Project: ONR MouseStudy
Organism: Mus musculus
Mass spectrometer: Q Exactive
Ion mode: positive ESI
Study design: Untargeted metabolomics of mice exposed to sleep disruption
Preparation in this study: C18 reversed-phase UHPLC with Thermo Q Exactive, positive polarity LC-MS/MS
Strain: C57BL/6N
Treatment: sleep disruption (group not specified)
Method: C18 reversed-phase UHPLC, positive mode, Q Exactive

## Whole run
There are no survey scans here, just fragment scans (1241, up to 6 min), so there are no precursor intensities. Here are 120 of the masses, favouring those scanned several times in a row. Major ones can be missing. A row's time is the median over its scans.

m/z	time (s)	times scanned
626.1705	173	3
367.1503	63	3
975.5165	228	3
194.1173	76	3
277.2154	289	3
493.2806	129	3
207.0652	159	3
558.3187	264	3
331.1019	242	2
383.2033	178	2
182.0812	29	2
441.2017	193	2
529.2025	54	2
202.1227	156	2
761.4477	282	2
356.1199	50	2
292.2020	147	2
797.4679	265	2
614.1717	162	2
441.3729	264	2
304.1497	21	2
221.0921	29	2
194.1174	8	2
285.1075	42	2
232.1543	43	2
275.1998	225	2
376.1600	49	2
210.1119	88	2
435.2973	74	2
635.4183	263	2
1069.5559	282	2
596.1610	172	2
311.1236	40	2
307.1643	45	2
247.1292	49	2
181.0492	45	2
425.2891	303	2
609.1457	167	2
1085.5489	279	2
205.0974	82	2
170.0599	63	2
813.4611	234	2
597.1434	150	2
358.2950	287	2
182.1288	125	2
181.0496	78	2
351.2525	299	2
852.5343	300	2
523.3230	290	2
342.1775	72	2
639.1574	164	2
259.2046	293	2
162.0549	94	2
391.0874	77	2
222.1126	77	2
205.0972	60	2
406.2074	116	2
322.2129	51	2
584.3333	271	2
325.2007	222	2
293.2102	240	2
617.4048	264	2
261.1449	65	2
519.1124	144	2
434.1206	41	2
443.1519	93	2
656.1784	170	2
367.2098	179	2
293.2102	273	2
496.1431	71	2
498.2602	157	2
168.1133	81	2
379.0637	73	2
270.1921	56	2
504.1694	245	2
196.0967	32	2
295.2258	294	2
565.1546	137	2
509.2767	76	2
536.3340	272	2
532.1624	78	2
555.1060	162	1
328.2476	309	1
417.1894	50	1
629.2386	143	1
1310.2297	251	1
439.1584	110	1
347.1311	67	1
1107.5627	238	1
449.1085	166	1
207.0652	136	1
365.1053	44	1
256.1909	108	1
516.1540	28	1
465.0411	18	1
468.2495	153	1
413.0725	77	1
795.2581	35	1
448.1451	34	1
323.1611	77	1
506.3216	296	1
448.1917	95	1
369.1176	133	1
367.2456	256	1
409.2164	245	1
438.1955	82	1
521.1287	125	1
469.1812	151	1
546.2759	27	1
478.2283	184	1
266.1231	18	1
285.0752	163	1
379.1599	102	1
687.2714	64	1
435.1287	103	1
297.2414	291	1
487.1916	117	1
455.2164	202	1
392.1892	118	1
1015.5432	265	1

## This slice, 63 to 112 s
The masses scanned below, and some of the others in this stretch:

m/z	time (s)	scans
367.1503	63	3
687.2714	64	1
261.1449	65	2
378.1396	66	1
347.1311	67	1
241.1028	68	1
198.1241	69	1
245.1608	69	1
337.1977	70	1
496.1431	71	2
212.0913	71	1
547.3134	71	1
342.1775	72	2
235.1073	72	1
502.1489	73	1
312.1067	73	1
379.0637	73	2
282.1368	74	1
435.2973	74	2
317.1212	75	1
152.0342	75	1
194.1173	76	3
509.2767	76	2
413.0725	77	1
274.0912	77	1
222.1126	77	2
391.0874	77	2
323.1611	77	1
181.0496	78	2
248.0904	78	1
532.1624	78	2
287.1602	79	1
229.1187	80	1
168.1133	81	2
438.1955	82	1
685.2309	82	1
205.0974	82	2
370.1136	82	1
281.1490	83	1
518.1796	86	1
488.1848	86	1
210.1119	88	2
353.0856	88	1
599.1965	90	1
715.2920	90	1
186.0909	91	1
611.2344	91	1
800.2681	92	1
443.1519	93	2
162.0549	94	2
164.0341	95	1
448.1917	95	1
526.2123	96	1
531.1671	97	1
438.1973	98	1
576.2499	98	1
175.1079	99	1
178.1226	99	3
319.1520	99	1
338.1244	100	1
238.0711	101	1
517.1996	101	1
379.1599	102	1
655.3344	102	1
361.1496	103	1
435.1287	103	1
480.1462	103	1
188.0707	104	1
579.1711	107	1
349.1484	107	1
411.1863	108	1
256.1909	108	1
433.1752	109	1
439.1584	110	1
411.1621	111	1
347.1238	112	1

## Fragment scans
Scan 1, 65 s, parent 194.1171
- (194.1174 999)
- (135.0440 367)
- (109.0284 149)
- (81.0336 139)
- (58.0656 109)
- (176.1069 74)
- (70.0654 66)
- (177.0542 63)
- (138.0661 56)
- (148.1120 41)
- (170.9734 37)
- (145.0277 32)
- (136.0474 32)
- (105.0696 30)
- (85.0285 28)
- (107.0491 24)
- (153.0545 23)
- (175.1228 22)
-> Composition C11H16NO2+; not identified further.
Assigned peaks:
  58.0656 C3H8N+ (loss of C8H8O2)
  70.0654 C4H8N+ (loss of C7H8O2)
  81.0336 C5H5O+ (loss of C6H11NO)
  85.0285 C4H5O2+ (loss of C7H11N)
  105.0696 C8H9+ (loss of C3H7NO2)
  107.0491 C7H7O+ (loss of C4H9NO)
  109.0284 C6H5O2+ (loss of C5H11N)
  135.0440 C8H7O2+ (loss of C3H9N)
  148.1120 C10H14N+ (loss of CH2O2)
  176.1069 C11H14NO+ (loss of H2O)
  194.1174 C11H16NO2+ (precursor)

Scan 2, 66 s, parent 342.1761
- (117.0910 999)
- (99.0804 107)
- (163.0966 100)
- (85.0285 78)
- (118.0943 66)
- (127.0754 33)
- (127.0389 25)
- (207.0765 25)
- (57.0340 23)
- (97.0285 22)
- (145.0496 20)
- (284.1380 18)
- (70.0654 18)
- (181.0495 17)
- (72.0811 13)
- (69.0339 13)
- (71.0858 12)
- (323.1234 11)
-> Ion C13H28NO9+, likely [M+NH4]+ of C13H24O9; structure open. Likely class: Fatty Acyls.
Assigned peaks:
  85.0285 C4H5O2+
  99.0804 C6H11O+
  117.0910 C6H13O2+
  163.0966 C7H15O4+ (loss of C6H13NO5)

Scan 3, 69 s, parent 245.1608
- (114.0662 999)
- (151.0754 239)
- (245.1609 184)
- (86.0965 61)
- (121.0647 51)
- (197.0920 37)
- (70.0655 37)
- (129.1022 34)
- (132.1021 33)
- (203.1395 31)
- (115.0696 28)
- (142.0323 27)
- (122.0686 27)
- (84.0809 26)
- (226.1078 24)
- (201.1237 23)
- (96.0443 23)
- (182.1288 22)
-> Ion C10H21N4O3+, likely [M+H]+ of C10H20N4O3; structure open.
Candidates for C10H20N4O3 [M+H]+, with the chance of each:
  CCC(C)C(NC(=O)CN(C)C(=N)N)C(=O)O: 0.10
  CC(C)CC(NC(=O)CN(C)C(=N)N)C(=O)O: 0.10
  other: 0.80
Assigned peaks:
  86.0965 C5H12N+ (loss of C5H9N3O3)
  114.0662 C4H8N3O+ (loss of C6H13NO2)
  121.0647 C8H9O+
  245.1609 C10H21N4O3+ (precursor)

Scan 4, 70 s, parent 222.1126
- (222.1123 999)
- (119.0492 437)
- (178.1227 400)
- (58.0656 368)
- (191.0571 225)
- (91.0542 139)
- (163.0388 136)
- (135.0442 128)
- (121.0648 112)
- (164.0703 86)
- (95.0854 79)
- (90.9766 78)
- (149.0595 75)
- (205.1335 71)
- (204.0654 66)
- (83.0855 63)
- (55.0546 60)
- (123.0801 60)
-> Composition C12H16NO3+; not identified further.
Assigned peaks:
  55.0546 C4H7+ (loss of C8H9NO3)
  58.0656 C3H8N+ (loss of C9H8O3)
  83.0855 C6H11+ (loss of C6H5NO3)
  91.0542 C7H7+ (loss of C5H9NO3)
  95.0854 C7H11+ (loss of C5H5NO3)
  119.0492 C8H7O+ (loss of C4H9NO2)
  121.0648 C8H9O+ (loss of C4H7NO2)
  123.0801 C8H11O+ (loss of C4H5NO2)
  135.0442 C8H7O2+ (loss of C4H9NO)
  149.0595 C9H9O2+ (loss of C3H7NO)
  163.0388 C9H7O3+ (loss of C3H9N)
  164.0703 C9H10NO2+ (loss of C3H6O)
  178.1227 C11H16NO+ (loss of CO2)
  222.1123 C12H16NO3+ (precursor)

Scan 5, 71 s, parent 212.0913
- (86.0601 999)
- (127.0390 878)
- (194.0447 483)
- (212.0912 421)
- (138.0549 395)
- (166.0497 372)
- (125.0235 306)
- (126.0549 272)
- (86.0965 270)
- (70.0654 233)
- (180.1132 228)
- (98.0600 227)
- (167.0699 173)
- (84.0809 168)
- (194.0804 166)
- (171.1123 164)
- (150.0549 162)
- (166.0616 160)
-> Composition C10H14NO4+; not identified further.
Assigned peaks:
  70.0654 C4H8N+ (loss of C6H6O4)
  84.0809 C5H10N+ (loss of C5H4O4)
  86.0601 C4H8NO+ (loss of C6H6O3)
  98.0600 C5H8NO+ (loss of C5H6O3)
  125.0235 C6H5O3+ (loss of C4H9NO)
  126.0549 C6H8NO2+ (loss of C4H6O2)
  127.0390 C6H7O3+ (loss of C4H7NO)
  138.0549 C7H8NO2+ (loss of C3H6O2)
  150.0549 C8H8NO2+ (loss of C2H6O2)
  166.0497 C8H8NO3+ (loss of C2H6O)
  166.0616 C9H10O3+•
  167.0699 C9H11O3+ (loss of CH3NO)
  194.0804 C10H12NO3+ (loss of H2O)
  212.0912 C10H14NO4+ (precursor)

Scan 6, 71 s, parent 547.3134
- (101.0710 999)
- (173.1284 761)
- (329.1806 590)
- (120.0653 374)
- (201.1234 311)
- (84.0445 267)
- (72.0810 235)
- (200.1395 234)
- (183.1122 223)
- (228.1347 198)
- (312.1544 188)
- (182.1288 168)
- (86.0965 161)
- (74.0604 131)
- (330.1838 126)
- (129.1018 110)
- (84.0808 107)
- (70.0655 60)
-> Fragments with one fitting formula: 120.0653 C4H10NO3+, 101.0710 C4H9N2O+, 86.0965 C5H12N+, 84.0808 C5H10N+, 84.0445 C4H6NO+, 74.0604 C3H8NO+, 72.0810 C4H10N+, 70.0655 C4H8N+. Commonly read as 86.0965 (leucine or isoleucine immonium), 84.0445 (glutamate or glutamine fragment), though other structures fit. Formula: undetermined. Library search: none.

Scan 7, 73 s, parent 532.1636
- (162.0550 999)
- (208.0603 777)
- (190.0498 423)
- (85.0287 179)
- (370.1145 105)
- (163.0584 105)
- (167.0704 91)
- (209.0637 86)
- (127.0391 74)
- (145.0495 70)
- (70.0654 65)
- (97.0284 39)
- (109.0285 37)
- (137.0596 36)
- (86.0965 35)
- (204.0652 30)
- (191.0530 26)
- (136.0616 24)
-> Ion C22H30NO14+, likely [M+H]+ of C22H29NO14; structure open.
Assigned peaks:
  70.0654 C4H8N+
  85.0287 C4H5O2+
  127.0391 C6H7O3+
  145.0495 C6H9O4+
  162.0550 C9H8NO2+
  167.0704 C9H11O3+
  190.0498 C10H8NO3+
  208.0603 C10H10NO4+
  370.1145 C16H20NO9+ (loss of C6H10O5)

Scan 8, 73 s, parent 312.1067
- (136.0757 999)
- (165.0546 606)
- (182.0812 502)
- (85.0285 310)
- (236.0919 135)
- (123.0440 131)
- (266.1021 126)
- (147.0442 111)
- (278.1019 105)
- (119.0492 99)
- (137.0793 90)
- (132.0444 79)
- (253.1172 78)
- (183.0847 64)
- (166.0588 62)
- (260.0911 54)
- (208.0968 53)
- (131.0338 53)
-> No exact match. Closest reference: Glutamyltyrosine, NC(CCC(O)=NC(Cc1ccc(O)cc1)C(=O)O)C(=O)O ([M+H]+ 311.1238), shifted by +0.9840 (+O -HN). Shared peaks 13, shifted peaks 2. Likely C14H17NO7, observed as [M+H]+. The scaffold is a hypothesis.
Assigned peaks:
  85.0285 C4H5O2+
  119.0492 C8H7O+ (loss of C6H11NO6)
  123.0440 C7H7O2+ (loss of C7H11NO5)
  131.0338 C5H7O4+ (loss of C9H11NO3)
  136.0757 C8H10NO+ (loss of C6H8O6)
  147.0442 C9H7O2+ (loss of C5H11NO5)
  165.0546 C9H9O3+ (loss of C5H9NO4)
  182.0812 C9H12NO3+ (loss of C5H6O4)

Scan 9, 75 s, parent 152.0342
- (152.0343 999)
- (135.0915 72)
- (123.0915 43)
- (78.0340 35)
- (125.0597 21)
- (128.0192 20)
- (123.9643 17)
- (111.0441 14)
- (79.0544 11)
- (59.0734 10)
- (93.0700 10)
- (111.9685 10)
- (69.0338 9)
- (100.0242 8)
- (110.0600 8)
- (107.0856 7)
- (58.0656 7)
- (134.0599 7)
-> Composition C7H6NO3+; not identified further. Another ion of the same compound would help confirm this.

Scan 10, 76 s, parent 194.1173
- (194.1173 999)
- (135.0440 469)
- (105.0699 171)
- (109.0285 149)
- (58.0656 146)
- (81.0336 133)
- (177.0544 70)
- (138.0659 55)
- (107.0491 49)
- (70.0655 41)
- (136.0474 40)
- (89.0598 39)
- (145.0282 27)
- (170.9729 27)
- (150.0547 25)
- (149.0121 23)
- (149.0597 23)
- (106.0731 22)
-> Composition C11H16NO2+; not identified further.
Assigned peaks:
  58.0656 C3H8N+ (loss of C8H8O2)
  70.0655 C4H8N+ (loss of C7H8O2)
  81.0336 C5H5O+ (loss of C6H11NO)
  105.0699 C8H9+ (loss of C3H7NO2)
  107.0491 C7H7O+ (loss of C4H9NO)
  109.0285 C6H5O2+ (loss of C5H11N)
  135.0440 C8H7O2+ (loss of C3H9N)
  149.0597 C9H9O2+ (loss of C2H7N)
  150.0547 C8H8NO2+ (loss of C3H8)
  194.1173 C11H16NO2+ (precursor)

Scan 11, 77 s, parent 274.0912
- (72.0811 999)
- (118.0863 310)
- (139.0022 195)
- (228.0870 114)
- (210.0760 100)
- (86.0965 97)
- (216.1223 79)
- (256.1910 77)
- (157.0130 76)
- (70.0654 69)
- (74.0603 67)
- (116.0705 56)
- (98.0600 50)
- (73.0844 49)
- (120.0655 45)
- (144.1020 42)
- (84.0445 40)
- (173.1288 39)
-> Ion C11H16NO7+, likely [M+H]+ of C11H15NO7; structure open.
Candidates for C11H15NO7 [M+H]+, with the chance of each:
  CC(C)C(NC(=O)CC(=CC(=O)O)C(=O)O)C(=O)O (in silico): 0.21
  other: 0.79
Assigned peaks:
  70.0654 C4H8N+
  72.0811 C4H10N+
  74.0603 C3H8NO+
  86.0965 C5H12N+ (loss of C6H4O7)
  98.0600 C5H8NO+ (loss of C6H8O6)
  116.0705 C5H10NO2+ (loss of C6H6O5)
  118.0863 C5H12NO2+ (loss of C6H4O5)
  120.0655 C4H10NO3+ (loss of C7H6O4)
  144.1020 C7H14NO2+ (loss of C4H2O5)
  157.0130 C6H5O5+ (loss of C5H11NO2)
  210.0760 C10H12NO4+ (loss of CH2O2 + H2O)
  228.0870 C10H14NO5+ (loss of CH2O2)

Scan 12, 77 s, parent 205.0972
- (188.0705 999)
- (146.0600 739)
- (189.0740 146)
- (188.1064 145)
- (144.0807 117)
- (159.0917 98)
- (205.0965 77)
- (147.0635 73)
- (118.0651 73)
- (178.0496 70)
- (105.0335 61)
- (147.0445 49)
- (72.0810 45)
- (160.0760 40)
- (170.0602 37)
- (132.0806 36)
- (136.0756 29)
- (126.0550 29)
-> Formula C11H12N2O2, ion [M+H]+. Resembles Tryptophan (NC(Cc1c[nH]c2ccccc12)C(=O)O) but not peak for peak; possibly an isomer. Alternative with the same formula: O=C(O)CNCc1c[nH]c2ccccc12.
Assigned peaks:
  118.0651 C8H8N+ (loss of C3H5NO2)
  132.0806 C9H10N+ (loss of C2H3NO2)
  144.0807 C10H10N+ (loss of CH3NO2)
  146.0600 C9H8NO+ (loss of C2H5NO)
  159.0917 C10H11N2+ (loss of CH2O2)
  160.0760 C10H10NO+ (loss of CH3NO)
  170.0602 C11H8NO+ (loss of H2O + NH3)
  188.0705 C11H10NO2+ (loss of NH3)
  205.0965 C11H13N2O2+ (precursor)

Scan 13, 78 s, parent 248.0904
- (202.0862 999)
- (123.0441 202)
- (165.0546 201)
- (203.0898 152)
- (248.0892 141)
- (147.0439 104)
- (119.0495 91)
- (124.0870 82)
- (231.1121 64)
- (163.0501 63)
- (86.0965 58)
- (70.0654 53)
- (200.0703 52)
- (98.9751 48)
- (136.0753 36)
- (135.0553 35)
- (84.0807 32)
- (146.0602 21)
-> Ion C13H14NO4+, likely [M+H]+ of C13H13NO4; structure open.
Candidates for C13H13NO4 [M+H]+, with the chance of each:
  2-(but-2-ynoylamino)-3-(4-hydroxyphenyl)propanoic acid, CC#CC(=O)NC(Cc1ccc(O)cc1)C(=O)O: 0.40
  other: 0.60
Assigned peaks:
  70.0654 C4H8N+ (loss of C9H6O4)
  119.0495 C8H7O+ (loss of C5H7NO3)
  123.0441 C7H7O2+ (loss of C6H7NO2)
  147.0439 C9H7O2+ (loss of C4H7NO2)
  165.0546 C9H9O3+ (loss of C4H5NO)
  200.0703 C12H10NO2+ (loss of CH4O2)
  202.0862 C12H12NO2+ (loss of CH2O2)
  248.0892 C13H14NO4+ (precursor)

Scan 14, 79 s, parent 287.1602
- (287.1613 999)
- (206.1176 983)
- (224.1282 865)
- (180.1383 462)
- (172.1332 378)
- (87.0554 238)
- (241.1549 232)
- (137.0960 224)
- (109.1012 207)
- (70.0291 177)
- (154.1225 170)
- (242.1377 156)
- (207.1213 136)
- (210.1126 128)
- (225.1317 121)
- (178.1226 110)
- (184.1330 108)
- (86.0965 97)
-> Ion C13H23N2O5+, likely [M+H]+ of C13H22N2O5; structure open. Likely class: Carboxylic acids and derivatives.
Assigned peaks:
  70.0291 C3H4NO+
  86.0965 C5H12N+
  87.0554 C3H7N2O+
  109.1012 C8H13+ (loss of C5H10N2O5)
  137.0960 C9H13O+ (loss of C4H10N2O4)
  154.1225 C9H16NO+ (loss of C4H7NO4)
  172.1332 C9H18NO2+ (loss of C4H5NO3)
  178.1226 C11H16NO+ (loss of C2H7NO4)
  180.1383 C11H18NO+ (loss of C2H5NO4)
  184.1330 C10H18NO2+ (loss of C3H5NO3)
  206.1176 C12H16NO2+
  210.1126 C11H16NO3+ (loss of C2H7NO2)
  224.1282 C12H18NO3+ (loss of CH5NO2)
  241.1549 C12H21N2O3+ (loss of CH2O2)
  242.1377 C12H20NO4+ (loss of CH3NO)
  287.1613 C13H23N2O5+ (precursor)

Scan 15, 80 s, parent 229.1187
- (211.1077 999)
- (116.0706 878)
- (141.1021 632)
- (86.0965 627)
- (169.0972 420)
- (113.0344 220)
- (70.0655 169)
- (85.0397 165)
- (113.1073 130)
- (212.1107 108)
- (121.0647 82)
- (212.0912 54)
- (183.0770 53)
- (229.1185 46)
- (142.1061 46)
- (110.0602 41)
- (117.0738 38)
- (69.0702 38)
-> Ion C10H17N2O4+, likely [M+H]+ of C10H16N2O4; structure open. Likely class: Carboxylic acids and derivatives.
Candidates for C10H16N2O4 [M+H]+, with the chance of each:
  CC(C)CC1NC(=O)C(CC(=O)O)NC1=O: 0.17
  2-(5-butan-2-yl-3,6-dioxopiperazin-2-yl)acetic acid, CCC(C)C1NC(=O)C(CC(=O)O)NC1=O (in silico): 0.04
  other: 0.79
Assigned peaks:
  70.0655 C4H8N+ (loss of C6H9NO4)
  85.0397 C3H5N2O+ (loss of C7H12O3)
  86.0965 C5H12N+ (loss of C5H5NO4)
  110.0602 C6H8NO+ (loss of C4H9NO3)
  113.0344 C4H5N2O2+ (loss of C6H12O2)
  113.1073 C6H13N2+ (loss of C4H4O4)
  116.0706 C5H10NO2+ (loss of C5H7NO2)
  121.0647 C8H9O+ (loss of C2H8N2O3)
  141.1021 C7H13N2O+ (loss of C3H4O3)
  169.0972 C8H13N2O2+ (loss of C2H4O2)
  183.0770 C8H11N2O3+ (loss of C2H6O)
  211.1077 C10H15N2O3+ (loss of H2O)
  212.0912 C10H14NO4+ (loss of NH3)
  229.1185 C10H17N2O4+ (precursor)

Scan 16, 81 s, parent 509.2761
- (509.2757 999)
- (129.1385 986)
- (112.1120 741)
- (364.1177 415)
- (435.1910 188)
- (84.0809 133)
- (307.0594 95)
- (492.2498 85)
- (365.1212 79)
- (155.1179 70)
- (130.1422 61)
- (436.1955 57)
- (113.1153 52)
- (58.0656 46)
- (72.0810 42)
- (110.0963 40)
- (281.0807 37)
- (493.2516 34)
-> Ion C28H37N4O5+, likely [M+H]+ of C28H36N4O5; structure open.
Assigned peaks:
  58.0656 C3H8N+
  72.0810 C4H10N+
  84.0809 C5H10N+
  110.0963 C7H12N+
  112.1120 C7H14N+
  129.1385 C7H17N2+
  155.1179 C8H15N2O+
  307.0594 C18H11O5+
  364.1177 C21H18NO5+ (loss of C7H19N3)
  435.1910 C25H27N2O5+ (loss of C3H10N2)
  492.2498 C28H34N3O5+ (loss of NH3)
  509.2757 C28H37N4O5+ (precursor)

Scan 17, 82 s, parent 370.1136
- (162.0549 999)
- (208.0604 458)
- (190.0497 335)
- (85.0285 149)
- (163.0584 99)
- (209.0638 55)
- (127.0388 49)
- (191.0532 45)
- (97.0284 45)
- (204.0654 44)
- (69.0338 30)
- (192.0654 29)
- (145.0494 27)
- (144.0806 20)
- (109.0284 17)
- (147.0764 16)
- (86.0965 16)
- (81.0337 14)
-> Ion C16H20NO9+, likely [M+H]+ of C16H19NO9; structure open.
Candidates for C16H19NO9 [M+H]+, with the chance of each:
  7-hydroxy-2-oxindole-3-acetic acid beta-glucoside, O=C(O)CC1C(=O)Nc2c(OC3OC(CO)C(O)C(O)C3O)cccc21: 0.15
  other: 0.85
Assigned peaks:
  85.0285 C4H5O2+
  97.0284 C5H5O2+
  127.0388 C6H7O3+
  162.0549 C9H8NO2+
  190.0497 C10H8NO3+ (loss of C6H12O6)
  204.0654 C11H10NO3+ (loss of C5H10O6)
  208.0604 C10H10NO4+ (loss of C6H10O5)

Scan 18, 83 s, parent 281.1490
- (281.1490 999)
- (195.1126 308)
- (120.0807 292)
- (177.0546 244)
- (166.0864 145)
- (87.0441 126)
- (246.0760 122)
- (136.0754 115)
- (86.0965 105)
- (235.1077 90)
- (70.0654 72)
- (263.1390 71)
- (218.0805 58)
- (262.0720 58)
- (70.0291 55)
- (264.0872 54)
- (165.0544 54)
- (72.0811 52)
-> Ion formula probably C14H21N2O4+.
Assigned peaks:
  70.0291 C3H4NO+
  70.0654 C4H8N+
  72.0811 C4H10N+
  86.0965 C5H12N+ (loss of C9H9NO4)
  87.0441 C4H7O2+ (loss of C10H14N2O2)
  120.0807 C8H10N+ (loss of C6H11NO4)
  136.0754 C8H10NO+ (loss of C6H11NO3)
  165.0544 C9H9O3+ (loss of C5H12N2O)
  166.0864 C9H12NO2+ (loss of C5H9NO2)
  177.0546 C10H9O3+ (loss of C4H12N2O)
  195.1126 C10H15N2O2+ (loss of C4H6O2)
  218.0805 C12H12NO3+
  235.1077 C12H15N2O3+ (loss of C2H6O)
  263.1390 C14H19N2O3+ (loss of H2O)
  281.1490 C14H21N2O4+ (precursor)

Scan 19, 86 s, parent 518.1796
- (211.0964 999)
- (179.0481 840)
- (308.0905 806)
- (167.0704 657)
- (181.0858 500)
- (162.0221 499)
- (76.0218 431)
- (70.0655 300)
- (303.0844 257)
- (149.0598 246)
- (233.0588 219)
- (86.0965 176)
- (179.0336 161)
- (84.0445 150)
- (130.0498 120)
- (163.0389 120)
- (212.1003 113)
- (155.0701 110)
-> Ion C21H32N3O10S+, likely [M+H]+ of C21H31N3O10S; structure open.
Candidates for C21H31N3O10S [M+H]+, with the chance of each:
  COc1cc(C(CCO)SCC(NC(=O)CCC(N)C(=O)O)C(=O)NCC(=O)O)cc(OC)c1O (in silico): 0.22
  other: 0.78
Assigned peaks:
  70.0655 C4H8N+
  76.0218 C2H6NS+
  84.0445 C4H6NO+
  86.0965 C5H12N+
  130.0498 C5H8NO3+
  149.0598 C9H9O2+
  155.0701 C8H11O3+
  162.0221 C5H8NO3S+
  163.0389 C9H7O3+
  167.0704 C9H11O3+
  179.0336 C9H7O4+
  181.0858 C10H13O3+
  211.0964 C11H15O4+

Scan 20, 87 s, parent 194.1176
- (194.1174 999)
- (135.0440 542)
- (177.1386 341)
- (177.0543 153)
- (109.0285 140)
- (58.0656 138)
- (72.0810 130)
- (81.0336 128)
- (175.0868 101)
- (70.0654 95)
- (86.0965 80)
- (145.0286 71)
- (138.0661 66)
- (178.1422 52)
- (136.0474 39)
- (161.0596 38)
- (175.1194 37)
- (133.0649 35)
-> Ion C11H16NO2+, likely [M+H]+ of C11H15NO2; structure open.
Assigned peaks:
  58.0656 C3H8N+ (loss of C8H8O2)
  70.0654 C4H8N+ (loss of C7H8O2)
  72.0810 C4H10N+ (loss of C7H6O2)
  81.0336 C5H5O+ (loss of C6H11NO)
  86.0965 C5H12N+ (loss of C6H4O2)
  109.0285 C6H5O2+ (loss of C5H11N)
  133.0649 C9H9O+ (loss of C2H7NO)
  135.0440 C8H7O2+ (loss of C3H9N)
  194.1174 C11H16NO2+ (precursor)

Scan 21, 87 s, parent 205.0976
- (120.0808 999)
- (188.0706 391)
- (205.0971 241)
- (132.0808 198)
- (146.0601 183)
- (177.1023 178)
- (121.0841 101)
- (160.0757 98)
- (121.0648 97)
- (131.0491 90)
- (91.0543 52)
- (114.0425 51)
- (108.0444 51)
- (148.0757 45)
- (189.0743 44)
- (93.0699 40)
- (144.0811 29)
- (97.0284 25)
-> Composition C11H13N2O2+; not identified further.
Candidates for C11H12N2O2 [M+H]+, with the chance of each:
  O=C1CNC(=O)C(Cc2ccccc2)N1: 0.25
  other: 0.75
Assigned peaks:
  91.0543 C7H7+ (loss of C4H6N2O2)
  93.0699 C7H9+ (loss of C4H4N2O2)
  108.0444 C6H6NO+ (loss of C5H7NO)
  120.0808 C8H10N+ (loss of C3H3NO2)
  121.0648 C8H9O+ (loss of C3H4N2O)
  131.0491 C9H7O+ (loss of C2H6N2O)
  132.0808 C9H10N+ (loss of C2H3NO2)
  146.0601 C9H8NO+ (loss of C2H5NO)
  148.0757 C9H10NO+ (loss of C2H3NO)
  160.0757 C10H10NO+ (loss of CH3NO)
  177.1023 C10H13N2O+ (loss of CO)
  188.0706 C11H10NO2+ (loss of NH3)
  205.0971 C11H13N2O2+ (precursor)

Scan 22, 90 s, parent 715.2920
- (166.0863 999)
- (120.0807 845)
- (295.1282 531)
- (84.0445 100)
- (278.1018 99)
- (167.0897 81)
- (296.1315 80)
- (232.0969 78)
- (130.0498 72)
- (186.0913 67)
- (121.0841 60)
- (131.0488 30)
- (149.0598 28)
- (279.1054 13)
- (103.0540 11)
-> Fragments with one fitting formula: 130.0498 C5H8NO3+, 120.0807 C8H10N+, 84.0445 C4H6NO+. Commonly read as 120.0807 (phenylalanine immonium), though other structures fit. Formula: undetermined. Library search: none.

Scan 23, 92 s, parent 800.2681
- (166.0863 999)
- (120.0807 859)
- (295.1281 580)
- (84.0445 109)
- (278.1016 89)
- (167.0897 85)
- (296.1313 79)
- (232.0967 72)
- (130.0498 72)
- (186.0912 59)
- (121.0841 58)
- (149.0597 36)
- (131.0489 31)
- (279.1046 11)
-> Fragments with one fitting formula: 130.0498 C5H8NO3+, 120.0807 C8H10N+, 84.0445 C4H6NO+. Commonly read as 120.0807 (phenylalanine immonium), though other structures fit. Formula: undetermined. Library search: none.

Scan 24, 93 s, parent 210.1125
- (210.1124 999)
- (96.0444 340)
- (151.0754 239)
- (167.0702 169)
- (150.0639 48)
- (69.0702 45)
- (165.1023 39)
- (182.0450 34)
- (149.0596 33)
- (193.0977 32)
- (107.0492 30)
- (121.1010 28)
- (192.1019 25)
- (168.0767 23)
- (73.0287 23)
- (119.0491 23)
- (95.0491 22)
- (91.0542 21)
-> Composition C11H16NO3+; not identified further.
Assigned peaks:
  69.0702 C5H9+ (loss of C6H7NO3)
  73.0287 C3H5O2+ (loss of C8H11NO)
  91.0542 C7H7+ (loss of C4H9NO3)
  95.0491 C6H7O+ (loss of C5H9NO2)
  96.0444 C5H6NO+ (loss of C6H10O2)
  107.0492 C7H7O+ (loss of C4H9NO2)
  119.0491 C8H7O+ (loss of C3H9NO2)
  121.1010 C9H13+ (loss of C2H3NO3)
  149.0596 C9H9O2+ (loss of C2H7NO)
  151.0754 C9H11O2+ (loss of C2H5NO)
  167.0702 C9H11O3+ (loss of C2H5N)
  192.1019 C11H14NO2+ (loss of H2O)
  210.1124 C11H16NO3+ (precursor)

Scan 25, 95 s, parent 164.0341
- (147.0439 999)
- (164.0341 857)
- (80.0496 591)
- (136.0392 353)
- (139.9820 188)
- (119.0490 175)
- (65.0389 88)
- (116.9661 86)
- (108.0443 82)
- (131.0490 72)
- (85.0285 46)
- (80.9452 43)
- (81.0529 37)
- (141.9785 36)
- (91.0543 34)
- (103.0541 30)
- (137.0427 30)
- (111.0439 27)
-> Ion formula probably C8H6NO3+.

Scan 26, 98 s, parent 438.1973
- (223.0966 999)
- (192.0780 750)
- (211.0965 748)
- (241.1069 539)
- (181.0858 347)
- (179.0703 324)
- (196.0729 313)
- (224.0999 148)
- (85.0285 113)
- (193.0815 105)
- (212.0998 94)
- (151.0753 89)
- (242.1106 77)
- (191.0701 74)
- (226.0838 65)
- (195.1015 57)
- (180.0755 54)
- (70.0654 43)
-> Ion C18H32NO11+, likely [M+NH4]+ of C18H28O11; structure open.
Assigned peaks:
  85.0285 C4H5O2+
  151.0753 C9H11O2+
  179.0703 C10H11O3+
  181.0858 C10H13O3+
  191.0701 C11H11O3+
  192.0780 C11H12O3+•
  195.1015 C11H15O3+
  196.0729 C10H12O4+•
  211.0965 C11H15O4+
  223.0966 C12H15O4+
  241.1069 C12H17O5+ (loss of C6H15NO6)

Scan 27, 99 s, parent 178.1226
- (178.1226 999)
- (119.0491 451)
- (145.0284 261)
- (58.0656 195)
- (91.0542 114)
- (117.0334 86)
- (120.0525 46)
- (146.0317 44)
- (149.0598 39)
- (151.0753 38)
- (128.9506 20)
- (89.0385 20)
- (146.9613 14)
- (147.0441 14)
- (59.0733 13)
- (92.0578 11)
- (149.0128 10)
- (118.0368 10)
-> Ion C11H16NO+, likely [M+H]+ of C11H15NO; structure open. This scan alone may not settle the call.
Assigned peaks:
  58.0656 C3H8N+ (loss of C8H8O)
  89.0385 C7H5+ (loss of C4H11NO)
  91.0542 C7H7+ (loss of C4H9NO)
  119.0491 C8H7O+ (loss of C3H9N)
  178.1226 C11H16NO+ (precursor)

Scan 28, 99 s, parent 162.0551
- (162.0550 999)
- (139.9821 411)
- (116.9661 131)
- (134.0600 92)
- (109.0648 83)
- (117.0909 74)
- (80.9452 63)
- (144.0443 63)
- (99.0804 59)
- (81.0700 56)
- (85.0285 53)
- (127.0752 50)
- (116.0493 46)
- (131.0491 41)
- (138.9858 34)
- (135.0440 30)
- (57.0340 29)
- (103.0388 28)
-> Ion C9H8NO2+, likely [M+H]+ of C9H7NO2; structure open.

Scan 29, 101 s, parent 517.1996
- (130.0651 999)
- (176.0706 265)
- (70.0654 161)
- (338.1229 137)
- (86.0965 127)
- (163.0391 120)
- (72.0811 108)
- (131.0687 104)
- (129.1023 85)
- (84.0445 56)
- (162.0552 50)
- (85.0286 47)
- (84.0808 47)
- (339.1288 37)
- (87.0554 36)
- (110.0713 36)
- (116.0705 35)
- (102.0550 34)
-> [M+NH4]+ of C22H29NO12; a weak lead is O=C(Cc1c[nH]c2ccccc12)OC1C(O)C(O)C(O)C(OC2OC(CO)C(O)C(O)C2O)C1O or something close to it.
Candidates for C22H29NO12 [M+NH4]+, with the chance of each:
  O=C(Cc1c[nH]c2ccccc12)OC1C(O)C(O)C(O)C(OC2OC(CO)C(O)C(O)C2O)C1O: 0.25
  O=C(Cc1c[nH]c2ccccc12)OC1C(O)C(O)C(OC2OC(CO)C(O)C(O)C2O)C(O)C1O: 0.09
  O=C(Cc1c[nH]c2ccccc12)OC1C(O)C(O)C(O)C(O)C1OC1OC(CO)C(O)C(O)C1O: 0.03
  other: 0.63
Assigned peaks:
  70.0654 C4H8N+
  72.0811 C4H10N+
  84.0445 C4H6NO+
  84.0808 C5H10N+
  85.0286 C4H5O2+
  86.0965 C5H12N+
  129.1023 C6H13N2O+
  130.0651 C9H8N+
  162.0552 C9H8NO2+
  163.0391 C9H7O3+
  176.0706 C10H10NO2+
  338.1229 C16H20NO7+ (loss of C6H13NO5)

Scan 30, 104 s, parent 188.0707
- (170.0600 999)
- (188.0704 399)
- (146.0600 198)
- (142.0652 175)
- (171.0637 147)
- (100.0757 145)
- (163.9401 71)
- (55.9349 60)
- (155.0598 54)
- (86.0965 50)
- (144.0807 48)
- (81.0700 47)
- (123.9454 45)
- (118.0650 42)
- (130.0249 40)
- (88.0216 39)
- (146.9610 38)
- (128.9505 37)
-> Composition C11H10NO2+; not identified further. May be an in-source fragment.
Assigned peaks:
  118.0650 C8H8N+ (loss of C3H2O2)
  142.0652 C10H8N+ (loss of CH2O2)
  144.0807 C10H10N+ (loss of CO2)
  146.0600 C9H8NO+ (loss of C2H2O)
  170.0600 C11H8NO+ (loss of H2O)
  188.0704 C11H10NO2+ (precursor)

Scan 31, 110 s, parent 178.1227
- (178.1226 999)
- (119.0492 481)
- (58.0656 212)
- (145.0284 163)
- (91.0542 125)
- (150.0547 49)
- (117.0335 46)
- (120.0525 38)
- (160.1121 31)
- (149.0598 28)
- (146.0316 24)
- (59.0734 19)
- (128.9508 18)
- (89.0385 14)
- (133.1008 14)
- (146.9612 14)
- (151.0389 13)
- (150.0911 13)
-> Composition C11H16NO+; not identified further.
Candidates for C11H16NO [M]+, with the chance of each:
  (2-formylphenyl)methyl-trimethylazanium, C[N+](C)(C)Cc1ccccc1C=O: 0.16
  trimethyl(phenacyl)azanium, C[N+](C)(C)CC(=O)c1ccccc1: 0.09
  (3-formylphenyl)methyl-trimethylazanium, C[N+](C)(C)Cc1cccc(C=O)c1: 0.06
  other: 0.69
Assigned peaks:
  58.0656 C3H8N+ (loss of C8H8O)
  91.0542 C7H7+ (loss of C4H9NO)
  119.0492 C8H7O+ (loss of C3H9N)
  160.1121 C11H14N+ (loss of H2O)
  178.1226 C11H16NO+ (precursor)

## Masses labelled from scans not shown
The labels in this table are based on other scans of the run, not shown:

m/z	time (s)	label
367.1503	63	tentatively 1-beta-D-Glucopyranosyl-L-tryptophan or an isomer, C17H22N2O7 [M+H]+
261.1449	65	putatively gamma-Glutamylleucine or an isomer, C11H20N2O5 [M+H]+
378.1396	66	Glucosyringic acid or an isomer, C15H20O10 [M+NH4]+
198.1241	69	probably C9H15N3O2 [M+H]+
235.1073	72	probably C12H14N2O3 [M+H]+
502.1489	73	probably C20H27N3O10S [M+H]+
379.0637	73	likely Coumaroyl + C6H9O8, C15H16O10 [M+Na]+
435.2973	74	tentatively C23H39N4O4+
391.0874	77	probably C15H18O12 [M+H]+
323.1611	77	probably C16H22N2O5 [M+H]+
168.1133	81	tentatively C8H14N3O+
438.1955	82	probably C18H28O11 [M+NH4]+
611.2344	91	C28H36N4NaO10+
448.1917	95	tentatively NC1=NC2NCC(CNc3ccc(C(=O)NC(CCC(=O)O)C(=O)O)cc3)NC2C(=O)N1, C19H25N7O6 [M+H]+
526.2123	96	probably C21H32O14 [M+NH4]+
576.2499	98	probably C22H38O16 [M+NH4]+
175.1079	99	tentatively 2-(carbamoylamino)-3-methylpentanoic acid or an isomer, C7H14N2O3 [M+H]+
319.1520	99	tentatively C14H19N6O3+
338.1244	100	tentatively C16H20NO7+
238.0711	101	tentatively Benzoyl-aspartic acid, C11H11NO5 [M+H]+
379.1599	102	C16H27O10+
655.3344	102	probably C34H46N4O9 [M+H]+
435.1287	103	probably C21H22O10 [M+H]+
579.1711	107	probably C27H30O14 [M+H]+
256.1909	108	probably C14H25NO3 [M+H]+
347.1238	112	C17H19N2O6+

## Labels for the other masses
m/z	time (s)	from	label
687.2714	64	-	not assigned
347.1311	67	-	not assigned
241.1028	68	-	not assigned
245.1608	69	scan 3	probably C10H20N4O3 [M+H]+
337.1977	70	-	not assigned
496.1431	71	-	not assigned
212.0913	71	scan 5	C10H14NO4+
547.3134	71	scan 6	not assigned
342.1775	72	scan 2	probably C13H24O9 [M+NH4]+
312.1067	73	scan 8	probably C14H17NO7 [M+H]+
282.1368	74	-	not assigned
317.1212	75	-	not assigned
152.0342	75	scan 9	probably C7H6NO3+
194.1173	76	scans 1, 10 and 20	probably C11H15NO2 [M+H]+
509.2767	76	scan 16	probably C28H36N4O5 [M+H]+
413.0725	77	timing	probably [M+Na]+ of the molecule that gives 391.0874 (C15H18O12)
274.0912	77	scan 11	probably C11H15NO7 [M+H]+
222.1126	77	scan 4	C12H16NO3+
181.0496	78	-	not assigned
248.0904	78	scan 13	probably C13H13NO4 [M+H]+
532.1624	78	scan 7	probably C22H29NO14 [M+H]+
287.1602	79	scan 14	probably C13H22N2O5 [M+H]+
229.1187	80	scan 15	probably C10H16N2O4 [M+H]+
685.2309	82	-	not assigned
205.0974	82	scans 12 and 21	tentatively Tryptophan or an isomer, C11H12N2O2 [M+H]+
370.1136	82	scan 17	probably C16H19NO9 [M+H]+
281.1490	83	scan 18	tentatively C14H21N2O4+
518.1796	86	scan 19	probably C21H31N3O10S [M+H]+
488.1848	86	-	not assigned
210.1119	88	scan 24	C11H16NO3+
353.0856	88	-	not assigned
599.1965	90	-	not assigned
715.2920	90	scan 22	not assigned
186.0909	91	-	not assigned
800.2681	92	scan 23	not assigned
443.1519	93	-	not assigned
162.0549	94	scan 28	probably C9H7NO2 [M+H]+
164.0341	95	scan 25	tentatively C8H6NO3+
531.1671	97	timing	probably [M+Na]+ of the molecule that gives 526.2123 (C21H32O14)
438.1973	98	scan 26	probably C18H28O11 [M+NH4]+
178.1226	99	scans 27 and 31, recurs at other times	probably C11H15NO [M+H]+ (perhaps background, or a peak's tail)
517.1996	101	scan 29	tentatively O=C(Cc1c[nH]c2ccccc12)OC1C(O)C(O)C(O)C(OC2OC(CO)C(O)C(O)C2O)C1O or an isomer, C22H29NO12 [M+NH4]+
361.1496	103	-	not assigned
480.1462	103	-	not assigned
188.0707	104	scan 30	C11H10NO2+
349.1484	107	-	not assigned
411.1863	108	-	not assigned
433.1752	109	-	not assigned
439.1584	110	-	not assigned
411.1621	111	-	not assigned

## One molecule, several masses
- At 77 s, 2 masses probably come from one molecule, C15H18O12: 391.0874 [M+H]+ and 413.0725 [M+Na]+.
- At 96 s, 2 masses probably come from one molecule, C21H32O14: 526.2123 [M+NH4]+ and 531.1671 [M+Na]+.